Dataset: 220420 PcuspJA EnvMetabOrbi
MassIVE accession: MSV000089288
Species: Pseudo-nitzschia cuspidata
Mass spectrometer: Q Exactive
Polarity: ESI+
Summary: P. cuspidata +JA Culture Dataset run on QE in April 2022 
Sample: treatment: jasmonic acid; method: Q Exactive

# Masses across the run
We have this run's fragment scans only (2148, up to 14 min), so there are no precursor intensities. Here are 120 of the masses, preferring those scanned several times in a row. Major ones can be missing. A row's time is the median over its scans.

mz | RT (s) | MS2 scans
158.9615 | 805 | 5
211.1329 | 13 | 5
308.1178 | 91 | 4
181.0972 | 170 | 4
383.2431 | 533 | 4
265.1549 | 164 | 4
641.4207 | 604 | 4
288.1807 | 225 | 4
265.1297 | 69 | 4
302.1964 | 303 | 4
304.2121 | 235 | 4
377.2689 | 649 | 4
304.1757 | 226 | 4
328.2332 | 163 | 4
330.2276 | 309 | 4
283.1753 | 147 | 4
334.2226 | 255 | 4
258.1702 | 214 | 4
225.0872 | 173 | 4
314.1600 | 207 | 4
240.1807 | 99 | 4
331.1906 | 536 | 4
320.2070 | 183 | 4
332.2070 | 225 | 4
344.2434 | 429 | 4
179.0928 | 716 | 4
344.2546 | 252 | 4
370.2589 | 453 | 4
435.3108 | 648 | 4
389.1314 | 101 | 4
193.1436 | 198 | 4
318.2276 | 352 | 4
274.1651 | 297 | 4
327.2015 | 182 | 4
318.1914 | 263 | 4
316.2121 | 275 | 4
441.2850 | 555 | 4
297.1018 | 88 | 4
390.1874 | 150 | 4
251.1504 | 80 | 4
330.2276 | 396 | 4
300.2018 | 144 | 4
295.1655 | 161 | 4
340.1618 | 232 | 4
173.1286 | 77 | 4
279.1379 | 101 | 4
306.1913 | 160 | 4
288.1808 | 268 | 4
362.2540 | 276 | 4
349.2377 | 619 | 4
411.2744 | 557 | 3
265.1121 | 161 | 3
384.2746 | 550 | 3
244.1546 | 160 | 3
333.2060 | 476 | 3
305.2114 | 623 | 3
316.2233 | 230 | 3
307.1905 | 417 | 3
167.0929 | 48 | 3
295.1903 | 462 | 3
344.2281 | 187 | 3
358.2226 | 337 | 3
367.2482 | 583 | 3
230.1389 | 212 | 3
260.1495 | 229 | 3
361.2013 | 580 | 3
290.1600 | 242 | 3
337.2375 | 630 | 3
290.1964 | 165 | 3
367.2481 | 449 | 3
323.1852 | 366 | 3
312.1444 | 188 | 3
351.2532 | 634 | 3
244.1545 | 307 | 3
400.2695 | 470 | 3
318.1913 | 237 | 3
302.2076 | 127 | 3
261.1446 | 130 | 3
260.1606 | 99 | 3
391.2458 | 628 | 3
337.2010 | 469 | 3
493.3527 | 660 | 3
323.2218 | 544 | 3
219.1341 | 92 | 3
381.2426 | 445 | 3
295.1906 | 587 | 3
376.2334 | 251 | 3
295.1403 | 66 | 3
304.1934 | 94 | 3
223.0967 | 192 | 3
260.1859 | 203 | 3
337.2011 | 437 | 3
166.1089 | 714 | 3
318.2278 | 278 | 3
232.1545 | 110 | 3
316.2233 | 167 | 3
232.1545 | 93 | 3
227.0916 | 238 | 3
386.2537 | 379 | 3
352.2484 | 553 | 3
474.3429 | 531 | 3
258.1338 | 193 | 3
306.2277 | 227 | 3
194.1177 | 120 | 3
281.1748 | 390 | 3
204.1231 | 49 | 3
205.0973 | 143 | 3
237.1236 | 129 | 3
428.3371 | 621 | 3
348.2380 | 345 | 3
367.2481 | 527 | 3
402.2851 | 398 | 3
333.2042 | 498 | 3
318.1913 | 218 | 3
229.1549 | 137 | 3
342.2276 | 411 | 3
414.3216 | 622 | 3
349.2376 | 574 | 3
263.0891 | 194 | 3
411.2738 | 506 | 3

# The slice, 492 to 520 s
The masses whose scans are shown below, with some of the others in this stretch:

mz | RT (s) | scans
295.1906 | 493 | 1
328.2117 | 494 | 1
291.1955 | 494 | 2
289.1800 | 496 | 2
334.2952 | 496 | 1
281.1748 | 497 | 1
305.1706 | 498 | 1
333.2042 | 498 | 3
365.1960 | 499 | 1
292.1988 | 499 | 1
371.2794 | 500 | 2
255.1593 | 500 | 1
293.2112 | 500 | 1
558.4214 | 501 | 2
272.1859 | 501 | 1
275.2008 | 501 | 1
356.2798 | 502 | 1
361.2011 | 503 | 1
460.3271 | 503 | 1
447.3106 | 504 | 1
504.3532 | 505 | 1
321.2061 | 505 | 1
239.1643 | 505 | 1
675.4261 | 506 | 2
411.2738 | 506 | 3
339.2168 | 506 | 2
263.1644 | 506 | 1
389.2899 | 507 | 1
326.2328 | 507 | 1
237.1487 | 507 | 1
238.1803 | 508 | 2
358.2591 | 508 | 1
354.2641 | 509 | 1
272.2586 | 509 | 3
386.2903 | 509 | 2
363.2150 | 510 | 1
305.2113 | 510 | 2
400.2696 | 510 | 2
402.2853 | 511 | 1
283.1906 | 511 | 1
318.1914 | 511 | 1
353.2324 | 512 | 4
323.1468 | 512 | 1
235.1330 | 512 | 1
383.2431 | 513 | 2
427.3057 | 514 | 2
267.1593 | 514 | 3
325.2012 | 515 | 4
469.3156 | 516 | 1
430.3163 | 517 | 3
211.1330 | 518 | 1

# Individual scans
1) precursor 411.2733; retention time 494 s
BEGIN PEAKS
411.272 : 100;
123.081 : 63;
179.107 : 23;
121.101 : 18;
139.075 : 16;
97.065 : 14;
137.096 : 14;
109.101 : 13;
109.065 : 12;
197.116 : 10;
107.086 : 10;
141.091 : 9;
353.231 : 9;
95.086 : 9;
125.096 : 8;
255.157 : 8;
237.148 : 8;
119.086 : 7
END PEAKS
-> Candidate ion formulas, none certain: C23H39O6+ 0.56. If C23H39O6+: fragment formulas: 179.107 C11H15O2+, 141.091 C8H13O2+, 139.075 C8H11O2+, 125.096 C8H13O+, 119.086 C9H11+, 109.101 C8H13+, 109.065 C7H9O+, 107.086 C8H11+, 97.065 C6H9O+, 95.086 C7H11+.

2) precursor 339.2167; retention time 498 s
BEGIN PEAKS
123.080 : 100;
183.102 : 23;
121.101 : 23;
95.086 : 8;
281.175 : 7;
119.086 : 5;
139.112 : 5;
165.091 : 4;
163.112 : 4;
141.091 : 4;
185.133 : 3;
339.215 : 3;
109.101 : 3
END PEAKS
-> Composition C19H31O5+; not identified further. (p = 1.00).
Annotated peaks:
- m/z 95.086 C7H11+
- m/z 119.086 C9H11+
- m/z 139.112 C9H15O+
- m/z 163.112 C11H15O+
- m/z 165.091 C10H13O2+
- m/z 183.102 C10H15O3+
- m/z 281.175 C16H25O4+ loss of C3H6O
- m/z 339.215 precursor

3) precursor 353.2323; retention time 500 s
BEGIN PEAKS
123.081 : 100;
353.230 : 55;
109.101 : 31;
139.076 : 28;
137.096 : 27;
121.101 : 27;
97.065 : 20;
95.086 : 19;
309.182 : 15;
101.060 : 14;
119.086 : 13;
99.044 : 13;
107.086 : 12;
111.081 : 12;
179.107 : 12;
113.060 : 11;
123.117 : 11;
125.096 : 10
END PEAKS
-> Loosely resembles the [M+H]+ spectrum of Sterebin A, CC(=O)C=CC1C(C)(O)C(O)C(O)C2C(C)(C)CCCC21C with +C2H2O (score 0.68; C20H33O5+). Candidate ion formulas, none certain: C20H33O5+ 0.89. If C20H33O5+: fragment formulas: 179.107 C11H15O2+, 139.076 C8H11O2+, 125.096 C8H13O+, 123.117 C9H15+, 119.086 C9H11+, 113.060 C6H9O2+, 111.081 C7H11O+, 109.101 C8H13+, 107.086 C8H11+, 101.060 C5H9O2+, 99.044 C5H7O2+, 97.065 C6H9O+, 95.086 C7H11+.

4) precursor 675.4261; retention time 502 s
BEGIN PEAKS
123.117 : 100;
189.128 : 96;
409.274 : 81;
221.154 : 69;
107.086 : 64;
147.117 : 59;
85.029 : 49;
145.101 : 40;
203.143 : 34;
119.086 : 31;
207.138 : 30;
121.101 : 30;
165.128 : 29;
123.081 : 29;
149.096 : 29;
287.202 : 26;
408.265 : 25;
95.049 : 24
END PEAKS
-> Candidate ion formulas, none certain: C42H59O7+ 0.80. The first would be C42H58O7 as [M+H]+. If C42H59O7+: fragment formulas: 409.274 C27H37O3+, 287.202 C19H27O2+, 221.154 C14H21O2+, 207.138 C13H19O2+, 203.143 C14H19O+, 189.128 C13H17O+, 165.128 C11H17O+, 149.096 C10H13O+, 147.117 C11H15+, 145.101 C11H13+, 123.117 C9H15+, 119.086 C9H11+, 107.086 C8H11+, 95.049 C6H7O+, 85.029 C4H5O2+.

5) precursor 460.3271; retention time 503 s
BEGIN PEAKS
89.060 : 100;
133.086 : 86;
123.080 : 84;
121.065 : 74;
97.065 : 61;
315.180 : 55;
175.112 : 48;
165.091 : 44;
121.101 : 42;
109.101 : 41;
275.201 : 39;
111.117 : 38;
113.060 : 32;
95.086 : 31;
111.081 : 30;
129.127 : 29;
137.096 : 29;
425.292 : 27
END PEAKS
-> Best ion formula, uncertain: C24H46NO7+. This spectrum alone may not be enough to confirm it. (p = 0.69).
Annotated peaks:
- m/z 95.086 C7H11+
- m/z 97.065 C6H9O+
- m/z 109.101 C8H13+
- m/z 111.081 C7H11O+
- m/z 111.117 C8H15+
- m/z 113.060 C6H9O2+
- m/z 121.065 C8H9O+
- m/z 129.127 C8H17O+
- m/z 165.091 C10H13O2+
- m/z 175.112 C12H15O+
- m/z 315.180 C16H27O6+

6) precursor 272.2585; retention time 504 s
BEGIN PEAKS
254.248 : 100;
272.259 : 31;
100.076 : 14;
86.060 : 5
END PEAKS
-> C16H34NO2+; most likely C16H33NO2 as [M+H]+. No structure assigned. (p = 0.81).
Structure candidates for C16H33NO2 [M+H]+, most likely first:
- CCCCCCCCCCCCN1CCOC(O)C1 (in silico), p=0.11
- something else, p=0.89
Annotated peaks:
- m/z 86.060 C4H8NO+
- m/z 100.076 C5H10NO+
- m/z 254.248 C16H32NO+ loss of H2O
- m/z 272.259 precursor

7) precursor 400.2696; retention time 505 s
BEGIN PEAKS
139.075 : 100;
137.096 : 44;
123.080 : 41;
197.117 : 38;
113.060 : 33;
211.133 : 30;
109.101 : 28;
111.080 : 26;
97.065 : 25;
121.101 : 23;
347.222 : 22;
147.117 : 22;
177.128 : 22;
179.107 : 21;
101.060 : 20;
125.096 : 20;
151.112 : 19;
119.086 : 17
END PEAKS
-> Composition C21H38NO6+; not identified further. (p = 0.99).
Annotated peaks:
- m/z 97.065 C6H9O+
- m/z 101.060 C5H9O2+
- m/z 109.101 C8H13+
- m/z 111.080 C7H11O+
- m/z 113.060 C6H9O2+
- m/z 119.086 C9H11+
- m/z 125.096 C8H13O+
- m/z 139.075 C8H11O2+
- m/z 147.117 C11H15+
- m/z 151.112 C10H15O+
- m/z 177.128 C12H17O+
- m/z 179.107 C11H15O2+
- m/z 197.117 C11H17O3+
- m/z 211.133 C12H19O3+
- m/z 347.222 C21H31O4+ loss of 2 H2O + NH3

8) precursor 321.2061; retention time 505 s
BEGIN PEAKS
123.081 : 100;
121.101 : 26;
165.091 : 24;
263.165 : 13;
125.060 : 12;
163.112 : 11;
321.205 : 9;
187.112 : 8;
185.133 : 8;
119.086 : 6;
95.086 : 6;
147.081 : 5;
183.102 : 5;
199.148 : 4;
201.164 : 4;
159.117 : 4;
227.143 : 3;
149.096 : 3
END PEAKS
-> Composition C19H29O4+; not identified further. (p = 1.00).
Annotated peaks:
- m/z 95.086 C7H11+
- m/z 119.086 C9H11+
- m/z 125.060 C7H9O2+
- m/z 147.081 C10H11O+
- m/z 163.112 C11H15O+
- m/z 165.091 C10H13O2+
- m/z 183.102 C10H15O3+
- m/z 185.133 C14H17+
- m/z 187.112 C13H15O+
- m/z 199.148 C15H19+
- m/z 263.165 C16H23O3+ loss of C3H6O
- m/z 321.205 precursor

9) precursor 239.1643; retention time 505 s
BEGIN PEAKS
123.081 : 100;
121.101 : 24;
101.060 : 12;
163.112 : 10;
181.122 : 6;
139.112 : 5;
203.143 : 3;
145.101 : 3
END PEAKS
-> Composition C14H23O3+; not identified further. (p = 0.97).
Annotated peaks:
- m/z 101.060 C5H9O2+
- m/z 139.112 C9H15O+
- m/z 163.112 C11H15O+ loss of C3H8O2
- m/z 181.122 C11H17O2+ loss of C3H6O

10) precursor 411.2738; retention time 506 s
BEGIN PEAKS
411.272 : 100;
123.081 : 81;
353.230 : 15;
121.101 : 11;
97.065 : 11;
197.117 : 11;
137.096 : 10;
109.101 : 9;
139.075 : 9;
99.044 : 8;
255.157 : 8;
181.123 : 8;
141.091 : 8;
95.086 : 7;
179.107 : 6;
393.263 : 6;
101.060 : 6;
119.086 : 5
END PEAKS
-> Best ion formula, uncertain: C23H39O6+. (p = 0.61).
Annotated peaks:
- m/z 95.086 C7H11+
- m/z 97.065 C6H9O+
- m/z 99.044 C5H7O2+
- m/z 101.060 C5H9O2+
- m/z 109.101 C8H13+
- m/z 119.086 C9H11+
- m/z 139.075 C8H11O2+
- m/z 141.091 C8H13O2+
- m/z 179.107 C11H15O2+
- m/z 181.123 C11H17O2+
- m/z 197.117 C11H17O3+
- m/z 411.272 precursor

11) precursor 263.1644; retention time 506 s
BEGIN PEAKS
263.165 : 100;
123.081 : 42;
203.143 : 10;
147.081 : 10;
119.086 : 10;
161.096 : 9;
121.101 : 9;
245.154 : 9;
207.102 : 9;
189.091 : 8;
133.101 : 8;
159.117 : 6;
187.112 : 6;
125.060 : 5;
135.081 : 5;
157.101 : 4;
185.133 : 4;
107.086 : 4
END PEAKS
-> Composition C16H23O3+; not identified further. (p = 1.00).
Annotated peaks:
- m/z 107.086 C8H11+
- m/z 119.086 C9H11+
- m/z 125.060 C7H9O2+
- m/z 135.081 C9H11O+
- m/z 147.081 C10H11O+
- m/z 157.101 C12H13+
- m/z 159.117 C12H15+
- m/z 161.096 C11H13O+
- m/z 185.133 C14H17+ loss of C2H6O3
- m/z 187.112 C13H15O+ loss of C3H8O2
- m/z 189.091 C12H13O2+ loss of C4H10O
- m/z 203.143 C14H19O+ loss of C2H4O2
- m/z 207.102 C12H15O3+ loss of C4H8
- m/z 245.154 C16H21O2+ loss of H2O
- m/z 263.165 precursor

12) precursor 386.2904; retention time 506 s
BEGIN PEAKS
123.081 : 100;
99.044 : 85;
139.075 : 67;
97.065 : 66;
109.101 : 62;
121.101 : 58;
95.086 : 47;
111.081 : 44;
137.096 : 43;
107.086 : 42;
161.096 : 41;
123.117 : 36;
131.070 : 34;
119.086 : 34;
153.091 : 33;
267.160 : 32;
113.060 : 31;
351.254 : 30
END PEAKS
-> C21H40NO5+; most likely C21H36O5 as [M+NH4]+. No structure assigned. (p = 0.97).
Annotated peaks:
- m/z 95.086 C7H11+
- m/z 97.065 C6H9O+
- m/z 99.044 C5H7O2+
- m/z 107.086 C8H11+
- m/z 109.101 C8H13+
- m/z 111.081 C7H11O+
- m/z 113.060 C6H9O2+
- m/z 119.086 C9H11+
- m/z 123.117 C9H15+
- m/z 131.070 C6H11O3+
- m/z 139.075 C8H11O2+
- m/z 153.091 C9H13O2+
- m/z 161.096 C11H13O+
- m/z 351.254 C21H35O4+ loss of H2O + NH3

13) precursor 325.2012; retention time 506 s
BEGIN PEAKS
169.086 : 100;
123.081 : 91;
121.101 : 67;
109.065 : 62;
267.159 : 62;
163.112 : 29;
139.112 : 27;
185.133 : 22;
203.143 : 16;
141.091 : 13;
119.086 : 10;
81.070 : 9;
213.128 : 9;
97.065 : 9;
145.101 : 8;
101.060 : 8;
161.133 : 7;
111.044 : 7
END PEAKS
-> Composition C18H29O5+; not identified further. (p = 0.99).
Annotated peaks:
- m/z 81.070 C6H9+
- m/z 97.065 C6H9O+
- m/z 101.060 C5H9O2+
- m/z 109.065 C7H9O+
- m/z 111.044 C6H7O2+
- m/z 119.086 C9H11+
- m/z 139.112 C9H15O+
- m/z 141.091 C8H13O2+
- m/z 145.101 C11H13+
- m/z 161.133 C12H17+
- m/z 163.112 C11H15O+
- m/z 169.086 C9H13O3+
- m/z 203.143 C14H19O+
- m/z 213.128 C15H17O+
- m/z 267.159 C15H23O4+ loss of C3H6O

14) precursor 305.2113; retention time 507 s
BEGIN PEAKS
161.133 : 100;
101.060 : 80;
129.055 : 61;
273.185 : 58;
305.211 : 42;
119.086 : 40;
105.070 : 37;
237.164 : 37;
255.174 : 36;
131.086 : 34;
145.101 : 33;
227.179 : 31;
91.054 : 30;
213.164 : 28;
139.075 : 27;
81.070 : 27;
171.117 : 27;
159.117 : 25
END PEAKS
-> Composition C19H29O3+; not identified further. (p = 1.00).
Annotated peaks:
- m/z 81.070 C6H9+
- m/z 91.054 C7H7+
- m/z 101.060 C5H9O2+
- m/z 105.070 C8H9+
- m/z 119.086 C9H11+
- m/z 129.055 C6H9O3+
- m/z 131.086 C10H11+
- m/z 139.075 C8H11O2+
- m/z 145.101 C11H13+
- m/z 159.117 C12H15+
- m/z 161.133 C12H17+
- m/z 171.117 C13H15+
- m/z 213.164 C16H21+ loss of C3H8O3
- m/z 227.179 C17H23+ loss of C2H6O3
- m/z 237.164 C18H21+
- m/z 255.174 C18H23O+
- m/z 273.185 C18H25O2+ loss of CH4O
- m/z 305.211 precursor

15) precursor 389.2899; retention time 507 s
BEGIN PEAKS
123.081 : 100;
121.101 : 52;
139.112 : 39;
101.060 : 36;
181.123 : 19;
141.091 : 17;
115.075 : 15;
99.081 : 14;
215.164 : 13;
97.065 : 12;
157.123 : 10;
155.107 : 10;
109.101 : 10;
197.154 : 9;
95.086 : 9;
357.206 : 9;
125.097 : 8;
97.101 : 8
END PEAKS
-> Best ion formula, uncertain: C21H41O6+. Another ion of the same compound would help confirm this. (p = 0.77).
Annotated peaks:
- m/z 95.086 C7H11+
- m/z 97.065 C6H9O+
- m/z 97.101 C7H13+
- m/z 99.081 C6H11O+
- m/z 101.060 C5H9O2+
- m/z 109.101 C8H13+
- m/z 115.075 C6H11O2+
- m/z 125.097 C8H13O+
- m/z 139.112 C9H15O+
- m/z 141.091 C8H13O2+
- m/z 155.107 C9H15O2+
- m/z 157.123 C9H17O2+
- m/z 181.123 C11H17O2+
- m/z 197.154 C12H21O2+
- m/z 215.164 C12H23O3+

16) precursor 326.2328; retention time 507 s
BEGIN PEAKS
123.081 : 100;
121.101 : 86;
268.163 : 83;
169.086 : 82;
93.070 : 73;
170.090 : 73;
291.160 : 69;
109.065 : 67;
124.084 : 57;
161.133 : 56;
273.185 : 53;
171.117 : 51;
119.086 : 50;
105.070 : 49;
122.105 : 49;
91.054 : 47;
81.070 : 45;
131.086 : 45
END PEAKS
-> C18H32NO4+; most likely C18H28O4 as [M+NH4]+. No structure assigned. (p = 0.97).
Annotated peaks:
- m/z 81.070 C6H9+
- m/z 91.054 C7H7+
- m/z 93.070 C7H9+
- m/z 105.070 C8H9+
- m/z 109.065 C7H9O+
- m/z 119.086 C9H11+
- m/z 131.086 C10H11+
- m/z 161.133 C12H17+
- m/z 169.086 C9H13O3+
- m/z 171.117 C13H15+
- m/z 273.185 C18H25O2+ loss of 2 H2O + NH3

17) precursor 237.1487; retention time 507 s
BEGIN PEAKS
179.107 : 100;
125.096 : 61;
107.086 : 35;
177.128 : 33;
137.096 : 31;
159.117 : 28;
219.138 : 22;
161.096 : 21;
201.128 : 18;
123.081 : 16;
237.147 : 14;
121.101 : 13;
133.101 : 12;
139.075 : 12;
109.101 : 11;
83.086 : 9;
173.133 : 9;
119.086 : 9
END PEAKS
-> C14H21O3+; most likely C14H20O3 as [M+H]+. No structure assigned. (p = 0.77).
Structure candidates for C14H20O3 [M+H]+, most likely first:
- CC(=O)C=C(C)C12OOC(C=C1C)CC2(C)C, p=0.34
- CC(=O)C=C(C)C12OC1(C)C1OC1CC2(C)C, p=0.06
- CC(=O)CCCC(C)=CC1CC(C)=CC(=O)O1, p=0.04
- something else, p=0.56
Annotated peaks:
- m/z 83.086 C6H11+
- m/z 107.086 C8H11+
- m/z 109.101 C8H13+
- m/z 119.086 C9H11+
- m/z 125.096 C8H13O+
- m/z 139.075 C8H11O2+ loss of C6H10O
- m/z 159.117 C12H15+ loss of C2H6O3
- m/z 161.096 C11H13O+ loss of C3H8O2
- m/z 173.133 C13H17+ loss of CH2O2 + H2O
- m/z 177.128 C12H17O+ loss of C2H4O2
- m/z 179.107 C11H15O2+ loss of C3H6O
- m/z 201.128 C14H17O+ loss of 2 H2O
- m/z 219.138 C14H19O2+ loss of H2O
- m/z 237.147 precursor

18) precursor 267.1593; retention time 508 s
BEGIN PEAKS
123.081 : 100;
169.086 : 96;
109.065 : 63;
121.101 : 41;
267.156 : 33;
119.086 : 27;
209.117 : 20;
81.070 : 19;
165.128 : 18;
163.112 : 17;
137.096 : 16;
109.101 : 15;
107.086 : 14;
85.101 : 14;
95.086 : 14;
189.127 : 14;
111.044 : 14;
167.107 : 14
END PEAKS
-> Composition C15H23O4+; not identified further. (p = 1.00).
Annotated peaks:
- m/z 81.070 C6H9+
- m/z 85.101 C6H13+
- m/z 95.086 C7H11+
- m/z 107.086 C8H11+
- m/z 109.065 C7H9O+
- m/z 109.101 C8H13+
- m/z 111.044 C6H7O2+
- m/z 119.086 C9H11+
- m/z 163.112 C11H15O+
- m/z 165.128 C11H17O+
- m/z 167.107 C10H15O2+
- m/z 169.086 C9H13O3+ loss of C6H10O
- m/z 189.127 C13H17O+ loss of C2H6O3
- m/z 209.117 C12H17O3+ loss of C3H6O
- m/z 267.156 precursor

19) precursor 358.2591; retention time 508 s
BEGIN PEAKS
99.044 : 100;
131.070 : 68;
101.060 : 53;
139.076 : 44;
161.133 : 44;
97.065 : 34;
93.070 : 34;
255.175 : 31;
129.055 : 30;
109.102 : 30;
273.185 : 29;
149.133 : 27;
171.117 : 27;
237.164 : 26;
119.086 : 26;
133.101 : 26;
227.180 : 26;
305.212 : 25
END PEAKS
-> C19H36NO5+; most likely C19H32O5 as [M+NH4]+. No structure assigned. (p = 0.97).
Annotated peaks:
- m/z 93.070 C7H9+
- m/z 97.065 C6H9O+
- m/z 99.044 C5H7O2+
- m/z 101.060 C5H9O2+
- m/z 109.102 C8H13+
- m/z 119.086 C9H11+
- m/z 129.055 C6H9O3+
- m/z 131.070 C6H11O3+
- m/z 139.076 C8H11O2+
- m/z 149.133 C11H17+
- m/z 161.133 C12H17+
- m/z 171.117 C13H15+
- m/z 227.180 C17H23+
- m/z 255.175 C18H23O+
- m/z 273.185 C18H25O2+
- m/z 305.212 C19H29O3+ loss of 2 H2O + NH3

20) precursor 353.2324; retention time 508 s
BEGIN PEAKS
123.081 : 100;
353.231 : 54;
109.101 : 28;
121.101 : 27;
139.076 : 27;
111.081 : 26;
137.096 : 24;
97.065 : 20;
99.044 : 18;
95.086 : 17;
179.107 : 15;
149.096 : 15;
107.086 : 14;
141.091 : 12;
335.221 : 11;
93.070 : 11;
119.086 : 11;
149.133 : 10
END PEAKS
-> Composition C20H33O5+; not identified further. (p = 1.00).
Annotated peaks:
- m/z 93.070 C7H9+
- m/z 95.086 C7H11+
- m/z 97.065 C6H9O+
- m/z 99.044 C5H7O2+
- m/z 107.086 C8H11+
- m/z 109.101 C8H13+
- m/z 111.081 C7H11O+
- m/z 119.086 C9H11+
- m/z 139.076 C8H11O2+
- m/z 141.091 C8H13O2+
- m/z 149.096 C10H13O+
- m/z 149.133 C11H17+
- m/z 179.107 C11H15O2+
- m/z 353.231 precursor

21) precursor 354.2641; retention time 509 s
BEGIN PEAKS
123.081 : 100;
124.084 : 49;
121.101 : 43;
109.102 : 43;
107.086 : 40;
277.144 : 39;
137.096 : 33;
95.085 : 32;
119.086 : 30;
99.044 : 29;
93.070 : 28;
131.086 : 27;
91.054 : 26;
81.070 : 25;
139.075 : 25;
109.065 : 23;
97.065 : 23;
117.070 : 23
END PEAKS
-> C20H36NO4+; most likely C20H32O4 as [M+NH4]+. No structure assigned. (p = 0.98).
Annotated peaks:
- m/z 81.070 C6H9+
- m/z 91.054 C7H7+
- m/z 93.070 C7H9+
- m/z 95.085 C7H11+
- m/z 97.065 C6H9O+
- m/z 99.044 C5H7O2+
- m/z 107.086 C8H11+
- m/z 109.065 C7H9O+
- m/z 109.102 C8H13+
- m/z 117.070 C9H9+
- m/z 119.086 C9H11+
- m/z 131.086 C10H11+
- m/z 139.075 C8H11O2+

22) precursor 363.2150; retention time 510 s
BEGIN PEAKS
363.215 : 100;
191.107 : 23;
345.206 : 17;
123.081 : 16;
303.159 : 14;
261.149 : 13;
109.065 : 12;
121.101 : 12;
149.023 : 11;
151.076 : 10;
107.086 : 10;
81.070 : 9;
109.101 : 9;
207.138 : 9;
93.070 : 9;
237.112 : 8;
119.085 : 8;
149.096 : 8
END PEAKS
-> Elutes with scan 19, and the two masses fit one molecule, C19H32O5, as [M+NH4]+ there and [M+Na]+ here. So this ion is probably C19H32NaO5+.
Annotated peaks:
- m/z 81.070 C6H9+
- m/z 93.070 C7H9+
- m/z 107.086 C8H11+
- m/z 109.065 C7H9O+
- m/z 109.101 C8H13+
- m/z 119.085 C9H11+
- m/z 149.023 C8H5O3+
- m/z 149.096 C10H13O+
- m/z 151.076 C9H11O2+
- m/z 191.107 C12H15O2+
- m/z 207.138 C13H19O2+
- m/z 237.112 C13H17O4+
- m/z 261.149 C16H21O3+
- m/z 363.215 precursor

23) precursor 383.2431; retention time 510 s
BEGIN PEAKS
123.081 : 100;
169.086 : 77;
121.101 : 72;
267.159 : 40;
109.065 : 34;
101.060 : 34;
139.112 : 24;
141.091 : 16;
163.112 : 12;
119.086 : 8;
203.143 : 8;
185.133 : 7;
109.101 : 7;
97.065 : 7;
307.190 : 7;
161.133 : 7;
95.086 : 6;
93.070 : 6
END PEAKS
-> Composition C21H35O6+; not identified further. (p = 0.93).
Annotated peaks:
- m/z 93.070 C7H9+
- m/z 95.086 C7H11+
- m/z 97.065 C6H9O+
- m/z 101.060 C5H9O2+
- m/z 109.065 C7H9O+
- m/z 109.101 C8H13+
- m/z 119.086 C9H11+
- m/z 139.112 C9H15O+
- m/z 141.091 C8H13O2+
- m/z 161.133 C12H17+
- m/z 163.112 C11H15O+
- m/z 169.086 C9H13O3+
- m/z 185.133 C14H17+
- m/z 203.143 C14H19O+
- m/z 267.159 C15H23O4+
- m/z 307.190 C18H27O4+ loss of C3H8O2

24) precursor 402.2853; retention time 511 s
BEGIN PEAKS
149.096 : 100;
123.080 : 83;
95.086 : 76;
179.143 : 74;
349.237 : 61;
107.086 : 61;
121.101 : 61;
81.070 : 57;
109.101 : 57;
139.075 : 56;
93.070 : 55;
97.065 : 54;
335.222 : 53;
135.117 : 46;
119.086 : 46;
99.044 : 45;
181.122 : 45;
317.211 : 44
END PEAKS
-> C21H40NO6+; most likely C21H36O6 as [M+NH4]+. No structure assigned. (p = 0.97).
Annotated peaks:
- m/z 81.070 C6H9+
- m/z 93.070 C7H9+
- m/z 95.086 C7H11+
- m/z 97.065 C6H9O+
- m/z 99.044 C5H7O2+
- m/z 107.086 C8H11+
- m/z 109.101 C8H13+
- m/z 119.086 C9H11+
- m/z 135.117 C10H15+
- m/z 139.075 C8H11O2+
- m/z 149.096 C10H13O+
- m/z 179.143 C12H19O+
- m/z 181.122 C11H17O2+
- m/z 317.211 C20H29O3+
- m/z 335.222 C20H31O4+
- m/z 349.237 C21H33O4+ loss of 2 H2O + NH3

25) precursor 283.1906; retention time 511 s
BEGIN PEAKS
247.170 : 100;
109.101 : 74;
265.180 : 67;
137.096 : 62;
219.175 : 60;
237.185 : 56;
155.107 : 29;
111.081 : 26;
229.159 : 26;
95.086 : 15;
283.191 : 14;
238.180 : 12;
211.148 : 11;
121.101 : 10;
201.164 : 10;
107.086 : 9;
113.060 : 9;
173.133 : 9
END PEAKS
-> Composition C16H27O4+; not identified further. (p = 0.99).
Annotated peaks:
- m/z 95.086 C7H11+
- m/z 107.086 C8H11+
- m/z 109.101 C8H13+
- m/z 111.081 C7H11O+
- m/z 113.060 C6H9O2+
- m/z 155.107 C9H15O2+
- m/z 173.133 C13H17+
- m/z 201.164 C15H21+
- m/z 211.148 C16H19+
- m/z 219.175 C15H23O+ loss of CH2O2 + H2O
- m/z 229.159 C16H21O+ loss of 3 H2O
- m/z 237.185 C15H25O2+ loss of CH2O2
- m/z 247.170 C16H23O2+ loss of 2 H2O
- m/z 265.180 C16H25O3+ loss of H2O
- m/z 283.191 precursor

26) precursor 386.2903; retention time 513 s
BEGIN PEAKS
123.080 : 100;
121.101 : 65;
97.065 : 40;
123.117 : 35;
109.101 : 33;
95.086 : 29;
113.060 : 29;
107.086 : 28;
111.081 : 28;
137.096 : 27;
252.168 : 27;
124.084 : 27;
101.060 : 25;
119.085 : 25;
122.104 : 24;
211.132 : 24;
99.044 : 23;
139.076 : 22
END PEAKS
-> C21H40NO5+; most likely C21H36O5 as [M+NH4]+. No structure assigned. (p = 0.96).
Annotated peaks:
- m/z 95.086 C7H11+
- m/z 97.065 C6H9O+
- m/z 99.044 C5H7O2+
- m/z 101.060 C5H9O2+
- m/z 107.086 C8H11+
- m/z 109.101 C8H13+
- m/z 111.081 C7H11O+
- m/z 113.060 C6H9O2+
- m/z 119.085 C9H11+
- m/z 123.117 C9H15+
- m/z 139.076 C8H11O2+
- m/z 211.132 C12H19O3+

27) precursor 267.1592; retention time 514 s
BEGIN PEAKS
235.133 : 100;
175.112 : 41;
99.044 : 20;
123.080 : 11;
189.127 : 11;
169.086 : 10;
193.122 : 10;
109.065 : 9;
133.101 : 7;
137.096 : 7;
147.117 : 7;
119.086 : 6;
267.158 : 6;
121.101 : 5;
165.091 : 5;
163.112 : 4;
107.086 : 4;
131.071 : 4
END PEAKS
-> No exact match. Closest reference: Methyl jasmonate, CCC=CCC1C(=O)CCC1CC(=O)OC ([M+H]+ 225.1485), shifted by +42.0106 (+C2H2O). Formula C15H22O4, [M+H]+. Treat the relationship as a lead only.
Annotated peaks:
- m/z 99.044 C5H7O2+
- m/z 107.086 C8H11+
- m/z 109.065 C7H9O+
- m/z 119.086 C9H11+
- m/z 147.117 C11H15+
- m/z 163.112 C11H15O+
- m/z 165.091 C10H13O2+
- m/z 169.086 C9H13O3+ loss of C6H10O
- m/z 175.112 C12H15O+ loss of C3H8O3
- m/z 189.127 C13H17O+ loss of C2H6O3
- m/z 193.122 C12H17O2+ loss of C3H6O2
- m/z 235.133 C14H19O3+ loss of CH4O
- m/z 267.158 precursor

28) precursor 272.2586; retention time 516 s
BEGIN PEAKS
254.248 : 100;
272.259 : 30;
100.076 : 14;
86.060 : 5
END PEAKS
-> C16H34NO2+; most likely C16H33NO2 as [M+H]+. No structure assigned. (p = 0.81).
Structure candidates for C16H33NO2 [M+H]+, most likely first:
- CCCCCCCCCCCCN1CCOC(O)C1 (in silico), p=0.11
- something else, p=0.89
Annotated peaks:
- m/z 86.060 C4H8NO+
- m/z 100.076 C5H10NO+
- m/z 254.248 C16H32NO+ loss of H2O
- m/z 272.259 precursor

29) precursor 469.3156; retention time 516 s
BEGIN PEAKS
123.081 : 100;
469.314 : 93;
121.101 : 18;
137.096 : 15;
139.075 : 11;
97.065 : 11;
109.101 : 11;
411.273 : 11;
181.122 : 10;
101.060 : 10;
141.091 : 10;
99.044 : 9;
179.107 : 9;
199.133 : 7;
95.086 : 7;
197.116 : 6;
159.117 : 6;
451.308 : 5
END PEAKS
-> Best ion formula, uncertain: C26H45O7+. (p = 0.65).
Annotated peaks:
- m/z 95.086 C7H11+
- m/z 97.065 C6H9O+
- m/z 99.044 C5H7O2+
- m/z 101.060 C5H9O2+
- m/z 109.101 C8H13+
- m/z 139.075 C8H11O2+
- m/z 141.091 C8H13O2+
- m/z 159.117 C12H15+
- m/z 179.107 C11H15O2+
- m/z 181.122 C11H17O2+
- m/z 199.133 C11H19O3+
- m/z 469.314 precursor

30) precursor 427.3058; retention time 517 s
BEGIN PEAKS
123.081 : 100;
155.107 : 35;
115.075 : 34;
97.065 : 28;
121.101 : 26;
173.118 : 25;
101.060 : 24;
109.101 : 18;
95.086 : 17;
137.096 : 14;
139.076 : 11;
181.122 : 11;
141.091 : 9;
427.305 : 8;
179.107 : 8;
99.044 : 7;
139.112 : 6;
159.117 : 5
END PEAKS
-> Best ion formula, uncertain: C24H43O6+. (p = 0.77).
Annotated peaks:
- m/z 95.086 C7H11+
- m/z 97.065 C6H9O+
- m/z 99.044 C5H7O2+
- m/z 101.060 C5H9O2+
- m/z 109.101 C8H13+
- m/z 115.075 C6H11O2+
- m/z 139.076 C8H11O2+
- m/z 139.112 C9H15O+
- m/z 141.091 C8H13O2+
- m/z 155.107 C9H15O2+
- m/z 159.117 C12H15+
- m/z 173.118 C9H17O3+
- m/z 179.107 C11H15O2+
- m/z 181.122 C11H17O2+
- m/z 427.305 precursor

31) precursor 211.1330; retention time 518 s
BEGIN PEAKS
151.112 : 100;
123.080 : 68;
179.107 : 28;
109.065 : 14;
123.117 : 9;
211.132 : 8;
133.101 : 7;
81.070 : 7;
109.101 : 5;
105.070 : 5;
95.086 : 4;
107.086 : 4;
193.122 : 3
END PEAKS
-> Composition C12H19O3+; not identified further. (p = 1.00).
Annotated peaks:
- m/z 81.070 C6H9+
- m/z 95.086 C7H11+
- m/z 105.070 C8H9+
- m/z 107.086 C8H11+
- m/z 109.065 C7H9O+
- m/z 109.101 C8H13+
- m/z 123.117 C9H15+ loss of C3H4O3
- m/z 151.112 C10H15O+ loss of C2H4O2
- m/z 179.107 C11H15O2+ loss of CH4O
- m/z 211.132 precursor

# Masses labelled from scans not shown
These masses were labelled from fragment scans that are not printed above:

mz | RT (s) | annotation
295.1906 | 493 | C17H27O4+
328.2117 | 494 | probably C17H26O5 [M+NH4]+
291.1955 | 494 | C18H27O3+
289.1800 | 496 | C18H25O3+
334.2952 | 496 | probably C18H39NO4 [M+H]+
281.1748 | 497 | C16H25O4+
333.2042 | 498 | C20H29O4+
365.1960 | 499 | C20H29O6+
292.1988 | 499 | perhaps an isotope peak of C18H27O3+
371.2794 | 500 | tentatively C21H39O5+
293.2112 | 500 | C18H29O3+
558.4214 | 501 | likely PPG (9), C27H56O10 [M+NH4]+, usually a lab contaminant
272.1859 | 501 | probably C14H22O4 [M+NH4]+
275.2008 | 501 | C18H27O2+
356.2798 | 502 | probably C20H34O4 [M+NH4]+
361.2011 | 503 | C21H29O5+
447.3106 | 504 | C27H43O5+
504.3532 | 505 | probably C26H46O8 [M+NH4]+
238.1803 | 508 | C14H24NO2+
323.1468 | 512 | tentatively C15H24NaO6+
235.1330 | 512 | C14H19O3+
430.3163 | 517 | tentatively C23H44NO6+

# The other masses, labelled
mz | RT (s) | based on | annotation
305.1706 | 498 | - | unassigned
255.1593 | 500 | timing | probably [M+H]+ of the molecule that gives 272.1859 (C14H22O4)
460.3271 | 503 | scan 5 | tentatively C24H46NO7+
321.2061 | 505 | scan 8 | C19H29O4+
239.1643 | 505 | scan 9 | C14H23O3+
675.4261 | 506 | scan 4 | unassigned
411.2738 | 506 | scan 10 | tentatively C23H39O6+
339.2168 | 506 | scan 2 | C19H31O5+
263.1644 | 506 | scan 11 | C16H23O3+
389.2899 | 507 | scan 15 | tentatively C21H41O6+
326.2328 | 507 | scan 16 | probably C18H28O4 [M+NH4]+
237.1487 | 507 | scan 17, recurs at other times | probably C14H20O3 [M+H]+ (perhaps background, or a peak's tail)
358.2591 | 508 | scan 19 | probably C19H32O5 [M+NH4]+
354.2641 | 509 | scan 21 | probably C20H32O4 [M+NH4]+
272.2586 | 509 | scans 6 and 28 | probably C16H33NO2 [M+H]+
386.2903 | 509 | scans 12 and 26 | probably C21H36O5 [M+NH4]+
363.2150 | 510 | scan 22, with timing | probably [M+Na]+ of the molecule that gives 358.2591 (C19H32O5)
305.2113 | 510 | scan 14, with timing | probably [M+H-2H2O]+ of the molecule that gives 358.2591 (C19H32O5)
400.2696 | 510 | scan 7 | C21H38NO6+
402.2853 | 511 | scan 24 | probably C21H36O6 [M+NH4]+
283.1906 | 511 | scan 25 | C16H27O4+
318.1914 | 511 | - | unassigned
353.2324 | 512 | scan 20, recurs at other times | C20H33O5+ (perhaps background, or a peak's tail)
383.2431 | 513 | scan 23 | C21H35O6+
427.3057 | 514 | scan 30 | tentatively C24H43O6+
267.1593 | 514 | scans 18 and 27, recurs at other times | probably C15H22O4 [M+H]+ (perhaps background, or a peak's tail)
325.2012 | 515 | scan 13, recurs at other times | C18H29O5+ (perhaps background, or a peak's tail)
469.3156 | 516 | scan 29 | tentatively C26H45O7+
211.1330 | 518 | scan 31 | C12H19O3+

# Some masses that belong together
- At 501 s, 2 masses probably come from one molecule, C14H22O4: 272.1859 [M+NH4]+ and 255.1593 [M+H]+.
- At 508 s, 3 masses probably come from one molecule, C19H32O5: 358.2591 [M+NH4]+, 363.2150 [M+Na]+ and 305.2113 [M+H-2H2O]+.